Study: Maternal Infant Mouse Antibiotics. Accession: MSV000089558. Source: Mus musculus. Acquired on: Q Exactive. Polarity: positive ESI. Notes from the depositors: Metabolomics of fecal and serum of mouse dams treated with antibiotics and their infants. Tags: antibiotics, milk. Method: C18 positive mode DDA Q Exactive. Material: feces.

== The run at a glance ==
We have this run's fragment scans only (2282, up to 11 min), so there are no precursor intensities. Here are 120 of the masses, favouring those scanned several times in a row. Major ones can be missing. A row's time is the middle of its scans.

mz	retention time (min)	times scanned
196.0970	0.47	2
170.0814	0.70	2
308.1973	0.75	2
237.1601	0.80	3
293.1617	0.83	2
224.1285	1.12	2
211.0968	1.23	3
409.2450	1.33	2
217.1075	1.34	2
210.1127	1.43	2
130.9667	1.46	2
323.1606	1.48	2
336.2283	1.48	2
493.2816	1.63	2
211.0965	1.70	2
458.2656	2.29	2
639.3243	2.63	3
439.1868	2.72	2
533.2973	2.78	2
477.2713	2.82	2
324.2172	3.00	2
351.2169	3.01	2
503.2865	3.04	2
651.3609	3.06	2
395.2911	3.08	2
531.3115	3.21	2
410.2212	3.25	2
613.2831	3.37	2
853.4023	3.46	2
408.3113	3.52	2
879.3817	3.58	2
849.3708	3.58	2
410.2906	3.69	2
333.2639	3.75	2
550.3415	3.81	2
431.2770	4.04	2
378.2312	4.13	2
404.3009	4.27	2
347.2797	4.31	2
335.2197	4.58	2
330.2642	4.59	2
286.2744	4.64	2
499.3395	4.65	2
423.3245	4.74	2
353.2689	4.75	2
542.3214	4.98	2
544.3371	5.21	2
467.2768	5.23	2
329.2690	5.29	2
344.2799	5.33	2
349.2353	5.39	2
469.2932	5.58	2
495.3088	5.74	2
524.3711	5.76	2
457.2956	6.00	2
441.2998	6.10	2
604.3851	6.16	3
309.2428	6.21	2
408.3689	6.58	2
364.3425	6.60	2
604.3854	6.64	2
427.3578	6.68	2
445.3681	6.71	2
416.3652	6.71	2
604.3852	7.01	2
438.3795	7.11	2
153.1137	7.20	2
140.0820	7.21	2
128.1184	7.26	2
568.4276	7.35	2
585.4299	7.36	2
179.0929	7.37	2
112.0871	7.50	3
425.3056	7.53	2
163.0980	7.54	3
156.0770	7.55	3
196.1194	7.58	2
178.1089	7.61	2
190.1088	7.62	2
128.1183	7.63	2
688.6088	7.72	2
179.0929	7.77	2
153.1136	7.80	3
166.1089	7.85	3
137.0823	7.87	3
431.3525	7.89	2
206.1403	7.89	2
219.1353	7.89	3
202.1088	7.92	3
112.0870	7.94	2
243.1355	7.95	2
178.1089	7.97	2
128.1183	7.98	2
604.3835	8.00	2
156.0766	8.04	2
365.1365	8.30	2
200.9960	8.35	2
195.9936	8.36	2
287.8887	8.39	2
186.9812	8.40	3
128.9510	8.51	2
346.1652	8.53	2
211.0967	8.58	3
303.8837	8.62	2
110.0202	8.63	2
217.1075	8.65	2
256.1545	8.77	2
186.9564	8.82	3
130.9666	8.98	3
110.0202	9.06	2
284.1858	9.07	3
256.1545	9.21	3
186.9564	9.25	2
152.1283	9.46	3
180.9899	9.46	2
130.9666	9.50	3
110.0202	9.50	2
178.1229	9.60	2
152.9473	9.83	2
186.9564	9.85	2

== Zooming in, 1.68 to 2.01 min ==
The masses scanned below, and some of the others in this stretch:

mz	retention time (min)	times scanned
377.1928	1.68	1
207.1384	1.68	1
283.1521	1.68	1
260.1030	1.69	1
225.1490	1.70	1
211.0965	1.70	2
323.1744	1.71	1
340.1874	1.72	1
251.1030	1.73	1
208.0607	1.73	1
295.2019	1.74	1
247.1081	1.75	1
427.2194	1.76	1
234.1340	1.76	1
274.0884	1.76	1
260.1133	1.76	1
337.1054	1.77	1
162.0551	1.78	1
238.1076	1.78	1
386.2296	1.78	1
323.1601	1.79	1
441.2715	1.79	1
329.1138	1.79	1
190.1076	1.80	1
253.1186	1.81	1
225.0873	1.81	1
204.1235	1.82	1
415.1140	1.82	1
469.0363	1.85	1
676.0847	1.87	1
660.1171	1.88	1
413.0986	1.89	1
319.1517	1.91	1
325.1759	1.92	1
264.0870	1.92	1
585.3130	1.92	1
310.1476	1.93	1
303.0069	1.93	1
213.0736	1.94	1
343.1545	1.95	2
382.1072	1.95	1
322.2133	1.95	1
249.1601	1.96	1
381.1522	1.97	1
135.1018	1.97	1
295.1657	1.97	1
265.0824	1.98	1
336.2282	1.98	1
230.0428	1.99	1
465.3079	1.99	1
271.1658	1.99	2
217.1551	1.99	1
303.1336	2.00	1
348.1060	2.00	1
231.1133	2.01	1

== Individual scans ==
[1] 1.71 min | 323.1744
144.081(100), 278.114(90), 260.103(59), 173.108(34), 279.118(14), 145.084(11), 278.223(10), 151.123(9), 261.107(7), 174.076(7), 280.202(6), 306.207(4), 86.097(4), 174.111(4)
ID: By mass alone: 174.076 C7H12NO4+, 173.108 C11H13N2+, 151.123 C9H15N2+, 144.081 C10H10N+.

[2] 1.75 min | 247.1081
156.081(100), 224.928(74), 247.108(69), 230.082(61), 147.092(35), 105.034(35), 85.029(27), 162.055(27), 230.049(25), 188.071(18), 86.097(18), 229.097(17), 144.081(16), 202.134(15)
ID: The ion is C13H15N2O3+. Estimated probability 0.91.
Fragment ions:
- 247.108 precursor
- 230.082 C13H12NO3+ (loss of NH3)
- 229.097 C13H13N2O2+ (loss of H2O)
- 188.071 C11H10NO2+ (loss of C2H5NO)
- 162.055 C9H8NO2+ (loss of C4H7NO)
- 156.081 C11H10N+ (loss of C2H5NO3)
- 147.092 C9H11N2+
- 144.081 C10H10N+
- 105.034 C7H5O+
- 85.029 C4H5O2+

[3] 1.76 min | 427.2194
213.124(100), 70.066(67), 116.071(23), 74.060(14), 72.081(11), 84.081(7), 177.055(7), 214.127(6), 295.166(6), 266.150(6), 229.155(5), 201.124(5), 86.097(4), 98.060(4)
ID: Ion C19H31N4O7+, likely [M+H]+ of C19H30N4O7; structure open. Estimated probability 0.95.
Candidates for C19H30N4O7 [M+H]+, with the chance of each:
- CC(=O)NC(C)C(=O)NC(C(=O)N1CCCC1C(=O)N1CCCC1C(=O)O)C(C)O (in silico), p=20%
- none of these, p=80%
Fragment ions:
- 295.166 C15H23N2O4+
- 266.150 C13H20N3O3+
- 229.155 C11H21N2O3+
- 213.124 C10H17N2O3+
- 201.124 C9H17N2O3+
- 177.055 C10H9O3+
- 116.071 C5H10NO2+
- 98.060 C5H8NO+
- 86.097 C5H12N+
- 84.081 C5H10N+
- 74.060 C3H8NO+
- 72.081 C4H10N+
- 70.066 C4H8N+

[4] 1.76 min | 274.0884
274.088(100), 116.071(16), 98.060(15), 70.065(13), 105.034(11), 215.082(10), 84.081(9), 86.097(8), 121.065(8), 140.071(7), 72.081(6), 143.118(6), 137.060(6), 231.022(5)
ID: Ranked ion formulas (unconfirmed): C15H13FNO3+ 0.21. By mass alone: 137.060 C8H9O2+, 121.065 C8H9O+, 116.071 C5H10NO2+, 98.060 C5H8NO+, 86.097 C5H12N+, 84.081 C5H10N+, 72.081 C4H10N+, 70.065 C4H8N+. Possible markers: 86.097 (leucine or isoleucine immonium), 84.081 (lysine or pipecolate immonium), 70.065 (proline immonium).

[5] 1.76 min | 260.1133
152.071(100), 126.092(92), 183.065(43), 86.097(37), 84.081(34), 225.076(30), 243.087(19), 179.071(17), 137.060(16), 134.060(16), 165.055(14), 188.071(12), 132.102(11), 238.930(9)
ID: The ion is C11H18NO6+. Estimated probability 0.98.
Fragment ions:
- 243.087 C11H15O6+ (loss of NH3)
- 225.076 C11H13O5+ (loss of H2O + NH3)
- 188.071 C11H10NO2+
- 183.065 C9H11O4+ (loss of C2H7NO2)
- 179.071 C10H11O3+
- 165.055 C9H9O3+
- 152.071 C8H10NO2+
- 137.060 C8H9O2+

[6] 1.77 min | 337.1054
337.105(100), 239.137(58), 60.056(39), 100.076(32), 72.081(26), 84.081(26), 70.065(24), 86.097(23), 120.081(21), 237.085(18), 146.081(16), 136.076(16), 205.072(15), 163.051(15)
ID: By mass alone: 146.081 C6H12NO3+, 136.076 C8H10NO+, 120.081 C8H10N+, 100.076 C5H10NO+, 86.097 C5H12N+, 84.081 C5H10N+, 72.081 C4H10N+, 70.065 C4H8N+. Possible markers: 136.076 (tyrosine immonium), 120.081 (phenylalanine immonium), 86.097 (leucine or isoleucine immonium).

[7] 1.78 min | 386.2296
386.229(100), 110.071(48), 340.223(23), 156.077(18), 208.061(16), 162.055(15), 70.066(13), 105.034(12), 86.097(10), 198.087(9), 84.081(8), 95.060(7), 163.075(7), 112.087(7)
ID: Ion formula probably C18H32N3O6+. Estimated probability 0.51.
Fragment ions:
- 386.229 precursor
- 340.223 C17H30N3O4+ (loss of CH2O2)
- 208.061 C10H10NO4+
- 198.087 C8H12N3O3+
- 163.075 C10H11O2+
- 162.055 C9H8NO2+
- 156.077 C6H10N3O2+
- 112.087 C5H10N3+
- 110.071 C5H8N3+
- 105.034 C7H5O+
- 95.060 C5H7N2+
- 86.097 C5H12N+
- 84.081 C5H10N+
- 70.066 C4H8N+

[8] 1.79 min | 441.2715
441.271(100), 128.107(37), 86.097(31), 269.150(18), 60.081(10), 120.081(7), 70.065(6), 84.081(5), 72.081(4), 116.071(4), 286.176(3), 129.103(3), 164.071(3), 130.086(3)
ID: Ion formula probably C21H37N4O6+. Another ion of the same compound would help confirm this. Estimated probability 0.76.
Fragment ions:
- 441.271 precursor
- 286.176 C13H24N3O4+
- 269.150 C13H21N2O4+
- 164.071 C9H10NO2+
- 130.086 C6H12NO2+
- 129.103 C6H13N2O+
- 128.107 C7H14NO+
- 120.081 C8H10N+
- 116.071 C5H10NO2+
- 86.097 C5H12N+
- 84.081 C5H10N+
- 72.081 C4H10N+
- 70.065 C4H8N+
- 60.081 C3H10N+

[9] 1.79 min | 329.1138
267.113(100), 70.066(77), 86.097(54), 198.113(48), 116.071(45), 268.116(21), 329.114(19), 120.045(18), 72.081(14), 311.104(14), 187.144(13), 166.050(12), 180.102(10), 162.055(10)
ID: Ion formula probably C12H22N2NaO5S+. Another ion of the same compound would help confirm this. Estimated probability 0.51.
Fragment ions:
- 329.114 precursor
- 311.104 C12H20N2NaO4S+ (loss of H2O)
- 198.113 C10H16NO3+
- 187.144 C9H19N2O2+
- 180.102 C10H14NO2+
- 166.050 C8H8NO3+
- 162.055 C9H8NO2+
- 120.045 C7H6NO+
- 116.071 C5H10NO2+
- 86.097 C5H12N+
- 72.081 C4H10N+
- 70.066 C4H8N+

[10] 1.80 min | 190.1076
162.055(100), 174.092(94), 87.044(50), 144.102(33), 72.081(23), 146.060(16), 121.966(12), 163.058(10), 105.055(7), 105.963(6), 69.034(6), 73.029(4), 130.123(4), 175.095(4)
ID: Ion formula probably C8H16NO4+. Much of the strong signal is not assigned to this ion.

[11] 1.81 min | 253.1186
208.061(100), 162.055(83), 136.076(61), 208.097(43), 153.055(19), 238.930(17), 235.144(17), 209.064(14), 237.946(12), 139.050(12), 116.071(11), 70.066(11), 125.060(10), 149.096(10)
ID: The ion is C12H17N2O4+. Estimated probability 0.98.
Fragment ions:
- 208.097 C11H14NO3+ (loss of CH3NO)
- 208.061 C10H10NO4+ (loss of C2H7N)
- 162.055 C9H8NO2+ (loss of C3H9NO2)
- 153.055 C8H9O3+
- 149.096 C10H13O+
- 139.050 C6H7N2O2+
- 136.076 C8H10NO+
- 125.060 C7H9O2+
- 116.071 C5H10NO2+
- 70.066 C4H8N+

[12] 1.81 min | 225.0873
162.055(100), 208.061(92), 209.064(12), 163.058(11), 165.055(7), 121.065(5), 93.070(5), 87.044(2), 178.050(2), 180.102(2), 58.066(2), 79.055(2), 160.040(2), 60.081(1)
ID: Ion C10H13N2O4+, likely [M+NH4]+ of C10H9NO4; structure open. Estimated probability 0.94.
Fragment ions:
- 208.061 C10H10NO4+ (loss of NH3)
- 165.055 C9H9O3+ (loss of CH4N2O)
- 162.055 C9H8NO2+ (loss of CH5NO2)
- 121.065 C8H9O+
- 93.070 C7H9+

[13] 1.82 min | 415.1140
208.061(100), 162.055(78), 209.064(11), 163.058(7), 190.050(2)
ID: Comes out with scan 12, and the two masses fit one molecule, C10H9NO4, as [M+NH4]+ there and [2M+H]+ here. That would make the ion C20H19N2O8+.
Fragment ions:
- 208.061 C10H10NO4+
- 162.055 C9H8NO2+

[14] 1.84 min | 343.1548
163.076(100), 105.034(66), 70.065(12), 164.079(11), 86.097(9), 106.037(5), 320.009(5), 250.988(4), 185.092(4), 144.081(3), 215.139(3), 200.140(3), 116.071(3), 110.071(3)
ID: By mass alone: 86.097 C5H12N+, 70.065 C4H8N+.

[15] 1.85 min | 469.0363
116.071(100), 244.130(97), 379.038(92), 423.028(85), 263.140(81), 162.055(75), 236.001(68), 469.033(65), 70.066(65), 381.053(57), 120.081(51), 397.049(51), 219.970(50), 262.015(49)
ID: By mass alone: 120.081 C8H10N+, 116.071 C5H10NO2+, 70.066 C4H8N+. Possible markers: 120.081 (phenylalanine immonium), 70.066 (proline immonium).

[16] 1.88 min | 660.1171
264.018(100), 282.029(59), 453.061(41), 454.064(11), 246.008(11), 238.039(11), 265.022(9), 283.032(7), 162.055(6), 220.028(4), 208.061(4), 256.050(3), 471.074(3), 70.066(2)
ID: Ranked ion formulas (unconfirmed): C25H30N3O14S2+ 0.15.

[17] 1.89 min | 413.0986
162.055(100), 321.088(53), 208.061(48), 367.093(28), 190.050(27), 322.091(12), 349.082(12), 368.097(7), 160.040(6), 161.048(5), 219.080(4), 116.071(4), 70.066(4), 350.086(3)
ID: Ion formula probably C20H17N2O8+. Estimated probability 0.65.
Fragment ions:
- 367.093 C19H15N2O6+ (loss of CH2O2)
- 349.082 C19H13N2O5+ (loss of CH2O2 + H2O)
- 321.088 C18H13N2O4+ (loss of C2H4O4)
- 219.080 C16H11O+
- 208.061 C10H10NO4+
- 190.050 C10H8NO3+
- 162.055 C9H8NO2+
- 160.040 C9H6NO2+

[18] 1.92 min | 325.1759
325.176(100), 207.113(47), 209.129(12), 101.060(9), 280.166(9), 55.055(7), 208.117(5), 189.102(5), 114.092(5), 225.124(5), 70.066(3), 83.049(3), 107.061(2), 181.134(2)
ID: Ranked ion formulas (unconfirmed): C16H25N2O5+ 0.88. Top candidate: [M+H]+ of C16H24N2O5. Assuming C16H25N2O5+: peaks explained: 225.124 C11H17N2O3+, 209.129 C11H17N2O2+, 207.113 C11H15N2O2+, 189.102 C11H13N2O+, 181.134 C10H17N2O+, 114.092 C6H12NO+, 107.061 C6H7N2+, 101.060 C5H9O2+, 83.049 C5H7O+, 70.066 C4H8N+, 55.055 C4H7+.

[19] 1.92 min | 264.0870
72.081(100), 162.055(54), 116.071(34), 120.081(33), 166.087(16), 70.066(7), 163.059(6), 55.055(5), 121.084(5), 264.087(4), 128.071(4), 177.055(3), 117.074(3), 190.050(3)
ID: Ion formula probably C13H14NO5+. Estimated probability 0.74.
Fragment ions:
- 264.087 precursor
- 166.087 C9H12NO2+ (loss of C4H2O3)
- 162.055 C9H8NO2+
- 120.081 C8H10N+
- 116.071 C5H10NO2+
- 70.066 C4H8N+
- 55.055 C4H7+

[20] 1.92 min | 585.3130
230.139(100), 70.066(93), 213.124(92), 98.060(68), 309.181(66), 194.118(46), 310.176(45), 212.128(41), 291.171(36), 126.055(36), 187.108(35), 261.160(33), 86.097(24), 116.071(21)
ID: Ion C27H45N4O10+, likely [M+H]+ of C27H44N4O10; structure open. Estimated probability 0.93.
Candidates for C27H44N4O10 [M+H]+, with the chance of each:
- CC(C)CC(NCC(=O)C(O)C(O)C(O)CO)C(=O)N1CCCC1C(=O)N1CCCC1C(=O)N1CCCC1C(=O)O (in silico), p=12%
- CCC(C)C(NCC(=O)C(O)C(O)C(O)CO)C(=O)N1CCCC1C(=O)N1CCCC1C(=O)N1CCCC1C(=O)O (in silico), p=5%
- none of these, p=83%
Fragment ions:
- 310.176 C15H24N3O4+
- 309.181 C16H25N2O4+
- 291.171 C16H23N2O3+
- 261.160 C15H21N2O2+
- 230.139 C11H20NO4+
- 213.124 C10H17N2O3+
- 212.128 C11H18NO3+
- 194.118 C11H16NO2+
- 187.108 C8H15N2O3+
- 126.055 C6H8NO2+
- 116.071 C5H10NO2+
- 98.060 C5H8NO+
- 86.097 C5H12N+
- 70.066 C4H8N+

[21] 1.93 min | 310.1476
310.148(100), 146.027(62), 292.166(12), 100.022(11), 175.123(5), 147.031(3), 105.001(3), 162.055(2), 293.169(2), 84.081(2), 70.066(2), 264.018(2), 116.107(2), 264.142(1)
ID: Ranked ion formulas (unconfirmed): C16H24NO3S+ 0.65. Top candidate: [M+H]+ of C16H23NO3S. Assuming C16H24NO3S+: fragment formulas: 146.027 C5H8NO2S+, 105.001 C3H5O2S+, 100.022 C4H6NS+.

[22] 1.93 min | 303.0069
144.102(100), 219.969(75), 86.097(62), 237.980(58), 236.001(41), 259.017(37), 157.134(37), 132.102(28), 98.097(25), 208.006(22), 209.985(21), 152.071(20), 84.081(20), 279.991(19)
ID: Losses from the precursor: CO2 to 259.017. By mass alone: 98.097 C6H12N+, 86.097 C5H12N+, 84.081 C5H10N+. Possible markers: 86.097 (leucine or isoleucine immonium), 84.081 (lysine or pipecolate immonium).

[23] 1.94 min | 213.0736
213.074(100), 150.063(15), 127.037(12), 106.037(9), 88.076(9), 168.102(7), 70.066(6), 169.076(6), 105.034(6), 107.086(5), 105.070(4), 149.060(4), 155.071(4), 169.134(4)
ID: By mass alone: 70.066 C4H8N+. Possible markers: 70.066 (proline immonium).

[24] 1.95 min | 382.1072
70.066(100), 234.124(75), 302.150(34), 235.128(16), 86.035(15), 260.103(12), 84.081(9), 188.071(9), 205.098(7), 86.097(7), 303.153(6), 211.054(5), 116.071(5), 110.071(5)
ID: Ion C16H20N3O6S+, likely [M+H]+ of C16H19N3O6S; structure open. Estimated probability 0.72.
Candidates for C16H19N3O6S [M+H]+, with the chance of each:
- O=C(O)C(Cc1cn(S(=O)(=O)O)c2ccccc12)NC(=O)C1CCCN1 (in silico), p=13%
- none of these, p=87%
Fragment ions:
- 302.150 C16H20N3O3+ (loss of SO3)
- 260.103 C13H14N3O3+
- 234.124 C12H16N3O2+
- 211.054 C9H11N2O2S+
- 205.098 C11H13N2O2+
- 188.071 C11H10NO2+
- 116.071 C5H10NO2+
- 110.071 C5H8N3+
- 86.097 C5H12N+
- 84.081 C5H10N+
- 70.066 C4H8N+

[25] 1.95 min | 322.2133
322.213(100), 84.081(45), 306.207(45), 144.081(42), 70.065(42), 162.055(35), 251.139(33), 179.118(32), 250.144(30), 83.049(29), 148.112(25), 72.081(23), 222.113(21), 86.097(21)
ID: Ion formula probably C17H28N3O3+. This scan alone may not settle the call. Estimated probability 0.65.
Candidates for C17H27N3O3 [M+H]+, with the chance of each:
- CC(=O)NC(CCCCNCCCCc1cccnc1)C(=O)O (in silico), p=10%
- none of these, p=90%
Fragment ions:
- 322.213 precursor
- 251.139 C13H19N2O3+ (loss of C4H9N)
- 250.144 C14H20NO3+ (loss of C3H8N2)
- 222.113 C12H16NO3+
- 179.118 C10H15N2O+
- 162.055 C9H8NO2+
- 148.112 C10H14N+
- 144.081 C10H10N+
- 86.097 C5H12N+
- 84.081 C5H10N+
- 83.049 C5H7O+
- 72.081 C4H10N+
- 70.065 C4H8N+

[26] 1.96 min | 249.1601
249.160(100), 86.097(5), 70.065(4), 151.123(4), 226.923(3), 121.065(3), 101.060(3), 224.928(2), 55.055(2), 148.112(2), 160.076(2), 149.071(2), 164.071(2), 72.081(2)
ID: Ion formula probably C14H21N2O2+. The call may need more than this one scan. Estimated probability 0.64.
Fragment ions:
- 249.160 precursor
- 164.071 C9H10NO2+ (loss of C5H11N)
- 160.076 C10H10NO+ (loss of C4H11NO)
- 151.123 C9H15N2+ (loss of C5H6O2)
- 149.071 C8H9N2O+
- 148.112 C10H14N+
- 121.065 C8H9O+
- 101.060 C5H9O2+
- 86.097 C5H12N+
- 72.081 C4H10N+
- 70.065 C4H8N+
- 55.055 C4H7+

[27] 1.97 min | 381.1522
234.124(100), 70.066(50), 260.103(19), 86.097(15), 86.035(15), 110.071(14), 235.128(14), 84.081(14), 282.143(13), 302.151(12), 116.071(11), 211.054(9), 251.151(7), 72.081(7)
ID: Ranked ion formulas (unconfirmed): C15H21N6O6+ 0.28. By mass alone: 116.071 C5H10NO2+, 110.071 C5H8N3+, 86.097 C5H12N+, 84.081 C5H10N+, 72.081 C4H10N+, 70.066 C4H8N+. Possible markers: 70.066 (proline immonium).

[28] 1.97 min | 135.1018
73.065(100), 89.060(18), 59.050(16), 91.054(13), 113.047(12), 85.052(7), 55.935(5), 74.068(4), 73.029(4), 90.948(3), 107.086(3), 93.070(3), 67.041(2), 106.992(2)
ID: Ion C6H15O3+, likely [M+H]+ of C6H14O3; structure open. This scan alone may not settle the call. Estimated probability 0.92.
Fragment ions:
- 89.060 C4H9O2+ (loss of C2H6O)
- 73.065 C4H9O+ (loss of C2H6O2)
- 73.029 C3H5O2+
- 59.050 C3H7O+ (loss of C3H8O2)

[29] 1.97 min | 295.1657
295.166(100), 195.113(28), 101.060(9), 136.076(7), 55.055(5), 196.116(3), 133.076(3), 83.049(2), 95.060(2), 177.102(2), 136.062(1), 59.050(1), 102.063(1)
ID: The ion is C15H23N2O4+. Estimated probability 1.00.
Fragment ions:
- 295.166 precursor
- 195.113 C10H15N2O2+
- 177.102 C10H13N2O+
- 136.076 C8H10NO+
- 133.076 C8H9N2+
- 101.060 C5H9O2+
- 95.060 C5H7N2+
- 83.049 C5H7O+
- 55.055 C4H7+

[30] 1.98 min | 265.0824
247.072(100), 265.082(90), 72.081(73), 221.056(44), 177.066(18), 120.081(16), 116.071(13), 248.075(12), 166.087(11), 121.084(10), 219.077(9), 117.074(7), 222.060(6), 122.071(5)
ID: Ion C12H13N2O5+, likely [M+H]+ of C12H12N2O5; structure open. Estimated probability 0.77.
Candidates for C12H12N2O5 [M+H]+, with the chance of each:
- temodox, Cc1c(C(=O)OCCO)[n+]([O-])c2ccccc2[n+]1[O-], p=34%
- CC(O)n1cc(C(=O)O)c(=O)c2ccc(CO)nc21 (in silico), p=3%
- none of these, p=63%
Fragment ions:
- 265.082 precursor
- 247.072 C12H11N2O4+ (loss of H2O)
- 221.056 C10H9N2O4+ (loss of C2H4O)
- 219.077 C11H11N2O3+ (loss of CH2O2)
- 177.066 C9H9N2O2+ (loss of C3H4O3)
- 166.087 C9H12NO2+ (loss of C3HNO3)
- 120.081 C8H10N+

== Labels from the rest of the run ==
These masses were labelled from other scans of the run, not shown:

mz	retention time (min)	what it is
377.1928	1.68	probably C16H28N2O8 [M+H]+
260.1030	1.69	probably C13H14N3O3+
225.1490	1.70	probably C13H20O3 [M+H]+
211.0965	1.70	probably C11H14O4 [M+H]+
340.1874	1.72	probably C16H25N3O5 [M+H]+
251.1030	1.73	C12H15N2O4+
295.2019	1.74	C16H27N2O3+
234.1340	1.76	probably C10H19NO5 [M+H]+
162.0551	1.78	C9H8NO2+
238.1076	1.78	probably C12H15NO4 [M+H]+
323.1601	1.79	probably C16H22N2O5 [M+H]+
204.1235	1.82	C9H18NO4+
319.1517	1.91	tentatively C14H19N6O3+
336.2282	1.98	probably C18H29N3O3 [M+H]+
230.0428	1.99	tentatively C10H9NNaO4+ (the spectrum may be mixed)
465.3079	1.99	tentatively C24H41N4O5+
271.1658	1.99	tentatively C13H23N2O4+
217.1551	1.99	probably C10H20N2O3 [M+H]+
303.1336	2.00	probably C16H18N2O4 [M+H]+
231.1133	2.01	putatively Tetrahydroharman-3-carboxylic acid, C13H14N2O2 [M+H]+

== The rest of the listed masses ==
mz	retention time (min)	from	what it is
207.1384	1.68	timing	probably [M+H-H2O]+ of the molecule that gives 225.1490 (C13H20O3)
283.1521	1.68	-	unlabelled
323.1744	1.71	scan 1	unlabelled
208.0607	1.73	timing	probably [M+H]+ of the molecule that gives 225.0873 (C10H9NO4)
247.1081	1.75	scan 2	C13H15N2O3+
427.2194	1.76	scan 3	probably C19H30N4O7 [M+H]+
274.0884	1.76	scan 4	unlabelled
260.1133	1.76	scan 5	C11H18NO6+
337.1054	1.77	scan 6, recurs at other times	unlabelled (perhaps background, or a peak's tail)
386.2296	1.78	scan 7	tentatively C18H32N3O6+
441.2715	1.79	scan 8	tentatively C21H37N4O6+
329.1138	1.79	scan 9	tentatively C12H22N2NaO5S+
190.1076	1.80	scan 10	tentatively C8H16NO4+ (the spectrum may be mixed)
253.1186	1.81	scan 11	C12H17N2O4+
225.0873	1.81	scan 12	probably C10H9NO4 [M+NH4]+
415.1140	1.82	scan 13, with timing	probably [2M+H]+ of the molecule that gives 225.0873 (C10H9NO4)
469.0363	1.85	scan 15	unlabelled
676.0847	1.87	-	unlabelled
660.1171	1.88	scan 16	unlabelled
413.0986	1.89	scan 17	tentatively C20H17N2O8+
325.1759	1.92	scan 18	unlabelled
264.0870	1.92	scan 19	tentatively C13H14NO5+
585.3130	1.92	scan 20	probably C27H44N4O10 [M+H]+
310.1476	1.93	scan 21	unlabelled
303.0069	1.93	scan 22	unlabelled
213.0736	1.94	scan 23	unlabelled
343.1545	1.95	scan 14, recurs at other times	unlabelled (perhaps background, or a peak's tail)
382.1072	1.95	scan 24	probably C16H19N3O6S [M+H]+
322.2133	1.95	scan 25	tentatively C17H28N3O3+
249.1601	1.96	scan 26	tentatively C14H21N2O2+
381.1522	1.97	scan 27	unlabelled
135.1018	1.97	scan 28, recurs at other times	probably C6H14O3 [M+H]+ (perhaps background, or a peak's tail)
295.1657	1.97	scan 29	C15H23N2O4+
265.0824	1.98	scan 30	probably C12H12N2O5 [M+H]+
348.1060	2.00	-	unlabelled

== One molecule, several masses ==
- At 1.70 min, 2 masses probably come from one molecule, C13H20O3: 225.1490 [M+H]+ and 207.1384 [M+H-H2O]+.
- At 1.81 min, 3 masses probably come from one molecule, C10H9NO4: 225.0873 [M+NH4]+, 208.0607 [M+H]+ and 415.1140 [2M+H]+.